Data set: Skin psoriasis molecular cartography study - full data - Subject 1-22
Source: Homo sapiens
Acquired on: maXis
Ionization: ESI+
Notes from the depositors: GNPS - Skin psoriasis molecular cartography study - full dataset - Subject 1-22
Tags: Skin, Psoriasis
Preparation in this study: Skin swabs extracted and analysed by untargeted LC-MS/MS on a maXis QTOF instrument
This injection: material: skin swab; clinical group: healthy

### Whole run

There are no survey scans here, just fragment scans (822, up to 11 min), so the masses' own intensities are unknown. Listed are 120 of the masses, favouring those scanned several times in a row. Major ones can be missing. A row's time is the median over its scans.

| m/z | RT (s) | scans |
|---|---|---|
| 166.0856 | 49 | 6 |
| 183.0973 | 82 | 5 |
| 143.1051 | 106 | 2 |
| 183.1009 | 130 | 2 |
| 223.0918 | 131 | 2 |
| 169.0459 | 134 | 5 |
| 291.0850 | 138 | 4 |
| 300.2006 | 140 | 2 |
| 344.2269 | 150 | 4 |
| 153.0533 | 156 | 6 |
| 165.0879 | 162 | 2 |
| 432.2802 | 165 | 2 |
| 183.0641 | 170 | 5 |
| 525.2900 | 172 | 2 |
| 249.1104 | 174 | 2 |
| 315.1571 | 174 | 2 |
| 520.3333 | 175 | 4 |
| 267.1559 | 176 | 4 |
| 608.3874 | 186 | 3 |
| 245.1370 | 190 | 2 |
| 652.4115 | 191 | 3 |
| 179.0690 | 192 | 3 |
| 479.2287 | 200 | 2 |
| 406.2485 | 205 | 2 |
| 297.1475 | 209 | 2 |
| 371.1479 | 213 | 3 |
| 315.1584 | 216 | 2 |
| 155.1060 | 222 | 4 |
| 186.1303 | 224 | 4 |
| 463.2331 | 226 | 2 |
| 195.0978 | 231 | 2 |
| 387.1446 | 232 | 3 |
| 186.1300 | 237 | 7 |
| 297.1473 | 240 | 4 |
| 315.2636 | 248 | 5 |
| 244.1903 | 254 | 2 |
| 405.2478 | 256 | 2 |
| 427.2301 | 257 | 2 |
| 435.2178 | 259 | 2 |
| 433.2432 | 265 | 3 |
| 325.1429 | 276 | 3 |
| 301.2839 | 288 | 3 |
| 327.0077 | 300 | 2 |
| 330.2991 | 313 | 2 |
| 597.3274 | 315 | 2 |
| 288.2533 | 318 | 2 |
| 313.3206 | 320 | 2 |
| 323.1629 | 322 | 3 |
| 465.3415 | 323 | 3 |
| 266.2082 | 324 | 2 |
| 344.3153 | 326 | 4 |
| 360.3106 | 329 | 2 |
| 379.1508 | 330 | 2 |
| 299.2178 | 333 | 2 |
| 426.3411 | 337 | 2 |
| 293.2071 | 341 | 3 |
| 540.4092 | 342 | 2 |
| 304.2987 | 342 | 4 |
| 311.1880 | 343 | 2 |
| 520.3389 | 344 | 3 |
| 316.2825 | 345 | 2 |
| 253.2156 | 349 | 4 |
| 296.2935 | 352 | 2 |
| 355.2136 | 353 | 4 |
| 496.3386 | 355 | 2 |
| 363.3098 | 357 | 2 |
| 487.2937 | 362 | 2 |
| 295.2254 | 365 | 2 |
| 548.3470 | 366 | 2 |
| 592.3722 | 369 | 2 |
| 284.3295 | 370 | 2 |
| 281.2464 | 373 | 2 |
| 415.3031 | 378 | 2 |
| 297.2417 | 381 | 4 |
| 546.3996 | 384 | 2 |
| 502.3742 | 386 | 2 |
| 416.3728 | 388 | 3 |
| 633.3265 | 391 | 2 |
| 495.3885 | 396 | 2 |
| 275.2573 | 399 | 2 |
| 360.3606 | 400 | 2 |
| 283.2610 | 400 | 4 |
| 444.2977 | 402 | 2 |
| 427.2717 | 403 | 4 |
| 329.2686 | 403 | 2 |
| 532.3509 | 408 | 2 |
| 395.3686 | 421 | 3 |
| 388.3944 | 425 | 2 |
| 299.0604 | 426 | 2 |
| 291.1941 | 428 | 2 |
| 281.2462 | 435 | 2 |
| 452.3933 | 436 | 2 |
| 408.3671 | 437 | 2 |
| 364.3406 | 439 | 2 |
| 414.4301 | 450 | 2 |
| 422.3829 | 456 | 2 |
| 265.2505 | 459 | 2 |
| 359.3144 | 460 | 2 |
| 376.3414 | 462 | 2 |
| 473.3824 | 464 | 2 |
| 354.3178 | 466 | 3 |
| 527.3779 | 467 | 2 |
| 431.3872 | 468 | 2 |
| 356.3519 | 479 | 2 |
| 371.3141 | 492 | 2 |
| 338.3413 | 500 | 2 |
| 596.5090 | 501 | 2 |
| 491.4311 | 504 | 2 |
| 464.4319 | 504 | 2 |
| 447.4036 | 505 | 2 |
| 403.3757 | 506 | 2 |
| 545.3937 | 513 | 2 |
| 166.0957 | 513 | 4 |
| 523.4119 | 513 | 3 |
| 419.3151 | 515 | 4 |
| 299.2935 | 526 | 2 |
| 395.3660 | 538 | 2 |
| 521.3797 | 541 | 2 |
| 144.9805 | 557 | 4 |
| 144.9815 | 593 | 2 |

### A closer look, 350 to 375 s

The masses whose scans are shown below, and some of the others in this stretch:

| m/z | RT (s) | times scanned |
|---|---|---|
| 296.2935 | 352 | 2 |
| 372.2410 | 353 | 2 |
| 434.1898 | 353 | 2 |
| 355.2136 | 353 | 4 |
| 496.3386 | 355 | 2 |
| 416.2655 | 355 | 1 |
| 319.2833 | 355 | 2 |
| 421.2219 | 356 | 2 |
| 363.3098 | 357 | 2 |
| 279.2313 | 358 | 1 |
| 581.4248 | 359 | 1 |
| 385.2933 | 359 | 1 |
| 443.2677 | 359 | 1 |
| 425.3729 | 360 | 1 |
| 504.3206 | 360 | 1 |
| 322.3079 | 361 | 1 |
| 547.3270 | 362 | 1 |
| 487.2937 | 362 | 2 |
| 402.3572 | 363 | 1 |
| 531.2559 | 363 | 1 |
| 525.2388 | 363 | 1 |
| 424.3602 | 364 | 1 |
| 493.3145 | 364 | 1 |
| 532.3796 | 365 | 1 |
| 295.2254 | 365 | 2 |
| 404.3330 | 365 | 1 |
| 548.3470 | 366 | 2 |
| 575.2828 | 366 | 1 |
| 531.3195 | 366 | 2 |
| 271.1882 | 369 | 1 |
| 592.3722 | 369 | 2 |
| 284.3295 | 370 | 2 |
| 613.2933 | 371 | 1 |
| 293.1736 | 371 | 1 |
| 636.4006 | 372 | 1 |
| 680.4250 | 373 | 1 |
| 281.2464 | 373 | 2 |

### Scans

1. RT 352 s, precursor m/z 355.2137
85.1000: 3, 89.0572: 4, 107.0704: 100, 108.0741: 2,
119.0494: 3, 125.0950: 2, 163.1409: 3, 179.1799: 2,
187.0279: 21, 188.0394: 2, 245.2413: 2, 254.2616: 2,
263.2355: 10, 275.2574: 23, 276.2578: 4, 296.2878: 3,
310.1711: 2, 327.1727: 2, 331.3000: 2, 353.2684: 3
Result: [M+H]+ of C16H34O6S; probably 2-(2-dodecoxyethoxy)ethyl hydrogen sulfate, CCCCCCCCCCCCOCCOCCOS(=O)(=O)O or a near isomer. Likely class: Organic sulfuric acids and derivatives.
Annotated peaks: 107.0704 = C4H11O3+; 187.0279 = C4H11O6S+ (C12H24 lost); 275.2574 = C16H35O3+ (SO3 lost)

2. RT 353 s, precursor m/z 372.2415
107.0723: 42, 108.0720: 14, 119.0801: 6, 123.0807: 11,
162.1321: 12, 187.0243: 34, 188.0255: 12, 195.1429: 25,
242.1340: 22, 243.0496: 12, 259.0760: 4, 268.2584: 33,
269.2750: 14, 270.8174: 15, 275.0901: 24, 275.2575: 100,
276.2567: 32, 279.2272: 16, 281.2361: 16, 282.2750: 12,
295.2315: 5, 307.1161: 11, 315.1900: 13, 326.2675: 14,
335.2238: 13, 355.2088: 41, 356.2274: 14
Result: Appears at about the same time as scan 1, and together they fit one molecule, C16H34O6S, as [M+H]+ there and [M+NH4]+ here. That would make the ion C16H38NO6S+.

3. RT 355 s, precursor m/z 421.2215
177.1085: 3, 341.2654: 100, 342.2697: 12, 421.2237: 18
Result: [M+Na]+ of C18H38O7S; probably 2-[2-(2-dodecoxyethoxy)ethoxy]ethyl hydrogen sulfate, CCCCCCCCCCCCOCCOCCOCCOS(=O)(=O)O or a near isomer.
Annotated peaks: 341.2654 = C18H38NaO4+ (SO3 lost); 421.2237 = C18H38NaO7S+ (precursor)

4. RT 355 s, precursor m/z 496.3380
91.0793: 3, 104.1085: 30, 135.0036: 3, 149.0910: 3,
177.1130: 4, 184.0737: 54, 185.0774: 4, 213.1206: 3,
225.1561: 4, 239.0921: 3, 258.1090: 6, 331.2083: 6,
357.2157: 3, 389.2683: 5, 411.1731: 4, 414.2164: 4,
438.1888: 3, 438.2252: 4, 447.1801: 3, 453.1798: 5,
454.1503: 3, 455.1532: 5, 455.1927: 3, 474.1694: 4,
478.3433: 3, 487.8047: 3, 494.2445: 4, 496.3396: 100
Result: Ion formula C24H51NO7P+; adduct and structure open. Likely class: Glycerophospholipids.
Annotated peaks: 258.1090 = C8H21NO6P+; 496.3396 = C24H51NO7P+ (precursor)

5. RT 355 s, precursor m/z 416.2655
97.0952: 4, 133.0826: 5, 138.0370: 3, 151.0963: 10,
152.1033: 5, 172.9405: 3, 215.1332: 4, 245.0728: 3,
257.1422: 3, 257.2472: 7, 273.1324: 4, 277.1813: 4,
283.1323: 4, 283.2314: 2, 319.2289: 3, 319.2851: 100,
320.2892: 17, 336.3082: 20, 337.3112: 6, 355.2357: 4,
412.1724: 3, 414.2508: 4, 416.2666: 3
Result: Appears at about the same time as scan 3, and the two masses fit one molecule, C18H38O7S, as [M+Na]+ there and [M+NH4]+ here. [M+NH4]+ of C18H38O7S; probably 2-[2-(2-dodecoxyethoxy)ethoxy]ethyl hydrogen sulfate, CCCCCCCCCCCCOCCOCCOCCOS(=O)(=O)O or a near isomer. This scan alone may not settle the call.
Annotated peaks: 151.0963 = C6H15O4+; 257.2472 = C16H33O2+; 319.2851 = C18H39O4+ (H3NO3S lost); 416.2666 = C18H42NO7S+ (precursor)

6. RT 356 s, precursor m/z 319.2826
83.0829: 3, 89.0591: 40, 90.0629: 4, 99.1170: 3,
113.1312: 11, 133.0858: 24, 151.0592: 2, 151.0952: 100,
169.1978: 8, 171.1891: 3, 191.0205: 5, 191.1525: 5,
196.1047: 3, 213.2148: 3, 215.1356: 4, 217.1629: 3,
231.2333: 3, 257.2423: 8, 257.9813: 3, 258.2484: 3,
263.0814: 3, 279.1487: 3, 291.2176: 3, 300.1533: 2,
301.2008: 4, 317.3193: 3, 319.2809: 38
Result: Ion C18H39O4+, likely [M+H]+ of C18H38O4; structure open. Likely class: Organooxygen compounds. This scan alone may not settle the call.
Annotated peaks: 113.1312 = C8H17+; 151.0952 = C6H15O4+ (C12H24 lost); 319.2809 = C18H39O4+ (precursor)

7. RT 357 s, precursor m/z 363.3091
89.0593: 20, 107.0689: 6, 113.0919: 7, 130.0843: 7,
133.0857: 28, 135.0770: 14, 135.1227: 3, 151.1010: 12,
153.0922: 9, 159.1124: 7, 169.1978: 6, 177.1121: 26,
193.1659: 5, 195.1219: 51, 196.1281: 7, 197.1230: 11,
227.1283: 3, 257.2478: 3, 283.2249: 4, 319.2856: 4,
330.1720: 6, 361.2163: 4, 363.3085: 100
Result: [M+H]+ of C20H42O5; a weak lead is 3,6,9,12-Tetraoxatetracosan-1-ol, CCCCCCCCCCCCOCCOCCOCCOCCO or something close to it. This scan alone may not settle the call.
Annotated peaks: 107.0689 = C4H11O3+; 195.1219 = C8H19O5+ (C12H24 lost); 257.2478 = C16H33O2+ (C4H10O3 lost); 283.2249 = C17H31O3+; 319.2856 = C18H39O4+ (C2H4O lost); 363.3085 = C20H43O5+ (precursor)
Candidates for C20H42O5 [M+H]+, with the chance of each: 38% 3,6,9,12-Tetraoxatetracosan-1-ol, CCCCCCCCCCCCOCCOCCOCCOCCO; 4% 2-[2-[2-[2-(3-methylundecoxy)ethoxy]ethoxy]ethoxy]ethanol, CCCCCCCCC(C)CCOCCOCCOCCOCCO; 4% 2-[2-[2-[2-(4-methylundecoxy)ethoxy]ethoxy]ethoxy]ethanol, CCCCCCCC(C)CCCOCCOCCOCCOCCO; 3% 2-[2-[2-[2-(5-methylundecoxy)ethoxy]ethoxy]ethoxy]ethanol, CCCCCCC(C)CCCCOCCOCCOCCOCCO; 51% none of these

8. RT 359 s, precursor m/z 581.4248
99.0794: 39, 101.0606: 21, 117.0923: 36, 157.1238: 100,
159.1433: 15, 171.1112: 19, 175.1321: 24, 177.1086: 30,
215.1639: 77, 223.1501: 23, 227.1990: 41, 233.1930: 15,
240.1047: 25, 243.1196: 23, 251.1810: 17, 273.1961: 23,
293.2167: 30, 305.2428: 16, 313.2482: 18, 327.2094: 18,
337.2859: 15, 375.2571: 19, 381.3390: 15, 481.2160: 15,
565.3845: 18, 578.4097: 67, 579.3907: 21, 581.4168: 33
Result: Tentative composition C30H61O10+. Much of the strong signal is not assigned to this ion.

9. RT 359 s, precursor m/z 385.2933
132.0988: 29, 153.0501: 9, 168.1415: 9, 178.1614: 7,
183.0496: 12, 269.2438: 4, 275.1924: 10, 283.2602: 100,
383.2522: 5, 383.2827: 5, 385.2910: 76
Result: Elutes with scan 7, and the two masses fit one molecule, C20H42O5, as [M+H]+ there and [M+Na]+ here. The ion is then C20H42NaO5+.
Annotated peaks: 283.2602 = C18H35O2+; 385.2910 = C20H42NaO5+ (precursor)

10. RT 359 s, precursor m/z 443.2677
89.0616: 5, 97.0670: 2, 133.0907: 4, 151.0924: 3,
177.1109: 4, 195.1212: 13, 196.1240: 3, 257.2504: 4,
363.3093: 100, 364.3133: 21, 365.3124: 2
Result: [M+H]+ of C20H42O8S; a weak lead is CCCCCCCCCCCCOCCOCCOCCOCCOS(=O)(=O)O or something close to it. This scan alone may not settle the call.
Annotated peaks: 195.1212 = C8H19O5+; 363.3093 = C20H43O5+ (SO3 lost)

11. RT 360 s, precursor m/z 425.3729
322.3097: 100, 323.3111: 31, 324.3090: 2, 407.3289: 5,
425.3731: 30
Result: [M+H]+ of C25H48N2O3; a weak lead is CCCCCCCCC=CCCCCCCCC(=O)NCCC[N+](C)(C)CC(=O)[O-] or something close to it. This scan alone may not settle the call.
Annotated peaks: 322.3097 = C21H40NO+ (C4H9NO2 lost); 425.3731 = C25H49N2O3+ (precursor)

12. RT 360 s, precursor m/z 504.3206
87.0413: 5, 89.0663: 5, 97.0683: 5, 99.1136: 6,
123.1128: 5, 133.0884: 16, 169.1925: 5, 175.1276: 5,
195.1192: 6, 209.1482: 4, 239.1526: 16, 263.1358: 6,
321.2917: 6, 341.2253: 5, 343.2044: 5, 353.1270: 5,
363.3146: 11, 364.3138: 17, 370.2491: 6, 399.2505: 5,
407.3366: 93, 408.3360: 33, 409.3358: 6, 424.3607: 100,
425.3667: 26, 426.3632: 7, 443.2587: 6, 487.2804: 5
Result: Tentative composition C22H50NO9S+.

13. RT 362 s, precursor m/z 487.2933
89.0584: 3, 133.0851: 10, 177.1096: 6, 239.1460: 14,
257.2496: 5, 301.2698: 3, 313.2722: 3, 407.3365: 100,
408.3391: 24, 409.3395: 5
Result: [M+H]+ of C22H46O9S; probably C12-alkyl-5-ethoxy-sulfate, CCCCCCCCCCCCOCCOCCOCCOCCOCCOS(=O)(=O)O or a near isomer. Likely class: Organic sulfuric acids and derivatives.
Annotated peaks: 133.0851 = C6H13O3+; 239.1460 = C14H23OS+; 407.3365 = C22H47O6+ (SO3 lost)

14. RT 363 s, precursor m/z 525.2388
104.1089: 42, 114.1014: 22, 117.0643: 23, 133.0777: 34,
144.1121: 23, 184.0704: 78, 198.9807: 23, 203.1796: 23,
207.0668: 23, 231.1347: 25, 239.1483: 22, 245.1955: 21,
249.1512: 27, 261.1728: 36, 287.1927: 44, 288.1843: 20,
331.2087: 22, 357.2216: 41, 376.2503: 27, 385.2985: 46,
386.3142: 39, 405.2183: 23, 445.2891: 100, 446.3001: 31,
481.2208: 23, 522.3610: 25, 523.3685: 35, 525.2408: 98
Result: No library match. No formula scored well. Small ions: 144.1121 C6H14N3O+, 117.0643 C4H9N2O2+, 114.1014 C5H12N3+.

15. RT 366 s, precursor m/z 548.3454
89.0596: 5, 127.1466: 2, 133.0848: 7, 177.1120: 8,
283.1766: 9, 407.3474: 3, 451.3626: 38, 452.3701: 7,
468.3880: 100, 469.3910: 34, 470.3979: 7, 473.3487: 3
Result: Tentative composition C24H54NO10S+.

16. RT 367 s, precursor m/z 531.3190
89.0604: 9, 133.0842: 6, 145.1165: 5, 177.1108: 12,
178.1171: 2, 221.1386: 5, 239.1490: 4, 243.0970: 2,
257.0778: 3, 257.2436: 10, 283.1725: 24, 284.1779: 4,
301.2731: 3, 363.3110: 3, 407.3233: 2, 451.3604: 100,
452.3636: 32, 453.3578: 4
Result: [M+H]+ of C24H50O10S; a weak lead is CCCCCCCCCCCCOCCOCCOCCOCCOCCOCCOS(=O)(=O)O or something close to it. Likely class: Organic sulfuric acids and derivatives.
Annotated peaks: 89.0604 = C4H9O2+; 177.1108 = C8H17O4+; 221.1386 = C10H21O5+; 451.3604 = C24H51O7+ (SO3 lost)

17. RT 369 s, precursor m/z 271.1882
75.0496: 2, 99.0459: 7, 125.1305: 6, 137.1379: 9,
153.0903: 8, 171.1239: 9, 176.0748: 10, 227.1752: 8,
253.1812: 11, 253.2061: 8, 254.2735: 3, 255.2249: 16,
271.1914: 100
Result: Tentative composition C15H27O4+. This scan alone may not settle the call.

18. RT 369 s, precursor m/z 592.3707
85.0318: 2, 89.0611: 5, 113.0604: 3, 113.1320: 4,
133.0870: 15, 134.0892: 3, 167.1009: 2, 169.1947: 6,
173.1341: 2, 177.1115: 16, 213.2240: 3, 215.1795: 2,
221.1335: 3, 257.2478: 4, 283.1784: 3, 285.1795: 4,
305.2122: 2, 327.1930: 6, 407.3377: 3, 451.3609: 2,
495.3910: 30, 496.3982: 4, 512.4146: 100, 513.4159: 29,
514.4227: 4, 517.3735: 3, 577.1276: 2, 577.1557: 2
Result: Tentative composition C26H58NO11S+.

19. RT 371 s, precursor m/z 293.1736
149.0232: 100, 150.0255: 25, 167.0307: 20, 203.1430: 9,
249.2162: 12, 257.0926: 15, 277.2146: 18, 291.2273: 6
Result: Ion C17H25O4+, likely [M+H]+ of C17H24O4; structure open.
Annotated peaks: 149.0232 = C8H5O3+ (C9H20O lost); 203.1430 = C14H19O+ (C3H6O3 lost)
Candidates for C17H24O4 [M+H]+, with the chance of each: 13% monoisononyl phthalate, CC(C)CCCCCCOC(=O)c1ccccc1C(=O)O; 9% 2-nonoxycarbonylbenzoic acid, CCCCCCCCCOC(=O)c1ccccc1C(=O)O; 4% 2-{[(3-ethylheptan-2-yl)oxy]carbonyl}benzoic acid, CCCCC(CC)C(C)OC(=O)c1ccccc1C(=O)O; 74% none of these

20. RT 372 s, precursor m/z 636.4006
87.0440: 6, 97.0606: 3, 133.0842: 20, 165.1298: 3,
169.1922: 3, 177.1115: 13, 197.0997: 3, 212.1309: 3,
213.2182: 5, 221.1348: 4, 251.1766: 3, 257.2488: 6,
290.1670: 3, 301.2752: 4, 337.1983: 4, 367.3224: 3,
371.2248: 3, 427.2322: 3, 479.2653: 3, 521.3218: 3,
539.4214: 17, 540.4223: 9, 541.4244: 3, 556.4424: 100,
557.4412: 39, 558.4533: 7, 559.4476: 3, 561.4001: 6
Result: Tentative composition C28H62NO12S+.

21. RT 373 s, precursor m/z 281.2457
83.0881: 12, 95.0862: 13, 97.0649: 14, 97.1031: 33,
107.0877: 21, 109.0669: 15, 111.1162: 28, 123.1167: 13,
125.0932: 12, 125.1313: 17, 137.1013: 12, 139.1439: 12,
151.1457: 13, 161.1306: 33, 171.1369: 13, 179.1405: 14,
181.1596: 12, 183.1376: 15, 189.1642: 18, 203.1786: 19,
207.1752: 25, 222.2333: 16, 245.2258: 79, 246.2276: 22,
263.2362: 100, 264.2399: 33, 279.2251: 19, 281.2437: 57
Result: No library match. No formula scored well. Small ions: 125.1313 C9H17+, 123.1167 C9H15+, 111.1162 C8H15+.

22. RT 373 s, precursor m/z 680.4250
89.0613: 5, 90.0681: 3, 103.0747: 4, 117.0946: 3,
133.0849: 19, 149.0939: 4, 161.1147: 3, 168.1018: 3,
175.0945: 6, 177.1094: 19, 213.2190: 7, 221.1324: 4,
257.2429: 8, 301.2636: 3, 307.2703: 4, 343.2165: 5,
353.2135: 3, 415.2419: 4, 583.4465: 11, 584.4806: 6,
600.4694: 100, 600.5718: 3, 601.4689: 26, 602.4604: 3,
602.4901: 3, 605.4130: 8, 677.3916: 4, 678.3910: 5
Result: Tentative composition C30H66NO13S+. This ion alone may not settle the call.

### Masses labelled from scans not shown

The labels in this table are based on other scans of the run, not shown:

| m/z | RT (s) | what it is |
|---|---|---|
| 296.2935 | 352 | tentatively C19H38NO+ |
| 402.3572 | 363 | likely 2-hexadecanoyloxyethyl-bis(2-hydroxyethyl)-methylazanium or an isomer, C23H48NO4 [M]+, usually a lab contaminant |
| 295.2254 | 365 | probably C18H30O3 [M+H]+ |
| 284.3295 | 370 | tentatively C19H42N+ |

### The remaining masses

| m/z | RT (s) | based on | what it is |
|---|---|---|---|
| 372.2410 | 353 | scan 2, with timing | probably [M+NH4]+ of the molecule that gives 355.2136 (likely 2-(2-dodecoxyethoxy)ethyl hydrogen sulfate or an isomer), usually a lab contaminant |
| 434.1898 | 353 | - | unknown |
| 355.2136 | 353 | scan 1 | likely 2-(2-dodecoxyethoxy)ethyl hydrogen sulfate or an isomer, C16H34O6S [M+H]+, usually a lab contaminant |
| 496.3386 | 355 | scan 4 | C24H51NO7P+ |
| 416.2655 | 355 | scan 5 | likely 2-[2-(2-dodecoxyethoxy)ethoxy]ethyl hydrogen sulfate or an isomer, C18H38O7S [M+NH4]+, usually a lab contaminant |
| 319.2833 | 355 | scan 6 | probably C18H38O4 [M+H]+ |
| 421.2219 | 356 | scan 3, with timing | probably [M+Na]+ of the molecule that gives 416.2655 (C18H38O7S), usually a lab contaminant |
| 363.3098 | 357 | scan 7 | tentatively 3,6,9,12-Tetraoxatetracosan-1-ol or an isomer, C20H42O5 [M+H]+, usually a lab contaminant |
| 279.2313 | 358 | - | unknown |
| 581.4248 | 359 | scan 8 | tentatively C30H61O10+ (the spectrum may be mixed) |
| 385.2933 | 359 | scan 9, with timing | probably [M+Na]+ of the molecule that gives 363.3098 (tentatively 3,6,9,12-Tetraoxatetracosan-1-ol or an isomer), usually a lab contaminant |
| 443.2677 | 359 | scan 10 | tentatively CCCCCCCCCCCCOCCOCCOCCOCCOS(=O)(=O)O or an isomer, C20H42O8S [M+H]+, usually a lab contaminant |
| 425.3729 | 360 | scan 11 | tentatively CCCCCCCCC=CCCCCCCCC(=O)NCCC[N+](C)(C)CC(=O)[O-] or an isomer, C25H48N2O3 [M+H]+, usually a lab contaminant |
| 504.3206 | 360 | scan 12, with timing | probably [M+NH4]+ of the molecule that gives 487.2937 (likely C12-alkyl-5-ethoxy-sulfate or an isomer), usually a lab contaminant |
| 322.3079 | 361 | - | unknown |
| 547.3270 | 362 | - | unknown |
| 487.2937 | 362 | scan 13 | likely C12-alkyl-5-ethoxy-sulfate or an isomer, C22H46O9S [M+H]+, usually a lab contaminant |
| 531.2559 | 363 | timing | probably [M+2Na-H]+ of the molecule that gives 487.2937 (likely C12-alkyl-5-ethoxy-sulfate or an isomer), usually a lab contaminant |
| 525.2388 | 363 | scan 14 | unknown |
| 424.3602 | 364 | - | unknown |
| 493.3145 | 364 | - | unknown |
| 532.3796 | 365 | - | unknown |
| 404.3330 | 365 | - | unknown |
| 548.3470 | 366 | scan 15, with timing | probably [M+NH4]+ of the molecule that gives 531.3195 (tentatively CCCCCCCCCCCCOCCOCCOCCOCCOCCOCCOS(=O)(=O)O or an isomer), usually a lab contaminant |
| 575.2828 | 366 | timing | probably [M+2Na-H]+ of the molecule that gives 531.3195 (tentatively CCCCCCCCCCCCOCCOCCOCCOCCOCCOCCOS(=O)(=O)O or an isomer), usually a lab contaminant |
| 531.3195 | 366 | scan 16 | tentatively CCCCCCCCCCCCOCCOCCOCCOCCOCCOCCOS(=O)(=O)O or an isomer, C24H50O10S [M+H]+, usually a lab contaminant |
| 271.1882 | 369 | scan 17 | tentatively C15H27O4+ |
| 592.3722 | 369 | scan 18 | tentatively C26H58NO11S+, in a PEG-type series, so probably a contaminant |
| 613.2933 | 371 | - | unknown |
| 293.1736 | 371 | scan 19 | probably C17H24O4 [M+H]+ |
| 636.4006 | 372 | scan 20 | tentatively C28H62NO12S+, in a PEG-type series, so probably a contaminant |
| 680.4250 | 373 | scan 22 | tentatively C30H66NO13S+, in a PEG-type series, so probably a contaminant |
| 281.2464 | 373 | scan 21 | unknown |

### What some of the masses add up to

- At 353 s, 2 masses probably come from one molecule, likely 2-(2-dodecoxyethoxy)ethyl hydrogen sulfate or an isomer (C16H34O6S), usually a lab contaminant: 355.2136 [M+H]+ and 372.2410 [M+NH4]+.
- At 355 s, 2 masses probably come from one molecule, likely 2-[2-(2-dodecoxyethoxy)ethoxy]ethyl hydrogen sulfate or an isomer (C18H38O7S), usually a lab contaminant: 416.2655 [M+NH4]+ and 421.2219 [M+Na]+.
- At 357 s, 2 masses probably come from one molecule, tentatively 3,6,9,12-Tetraoxatetracosan-1-ol or an isomer (C20H42O5), usually a lab contaminant: 363.3098 [M+H]+ and 385.2933 [M+Na]+.
- At 362 s, 3 masses probably come from one molecule, likely C12-alkyl-5-ethoxy-sulfate or an isomer (C22H46O9S), usually a lab contaminant: 487.2937 [M+H]+, 504.3206 [M+NH4]+ and 531.2559 [M+2Na-H]+.
- At 366 s, 3 masses probably come from one molecule, tentatively CCCCCCCCCCCCOCCOCCOCCOCCOCCOCCOS(=O)(=O)O or an isomer (C24H50O10S), usually a lab contaminant: 531.3195 [M+H]+, 548.3470 [M+NH4]+ and 575.2828 [M+2Na-H]+.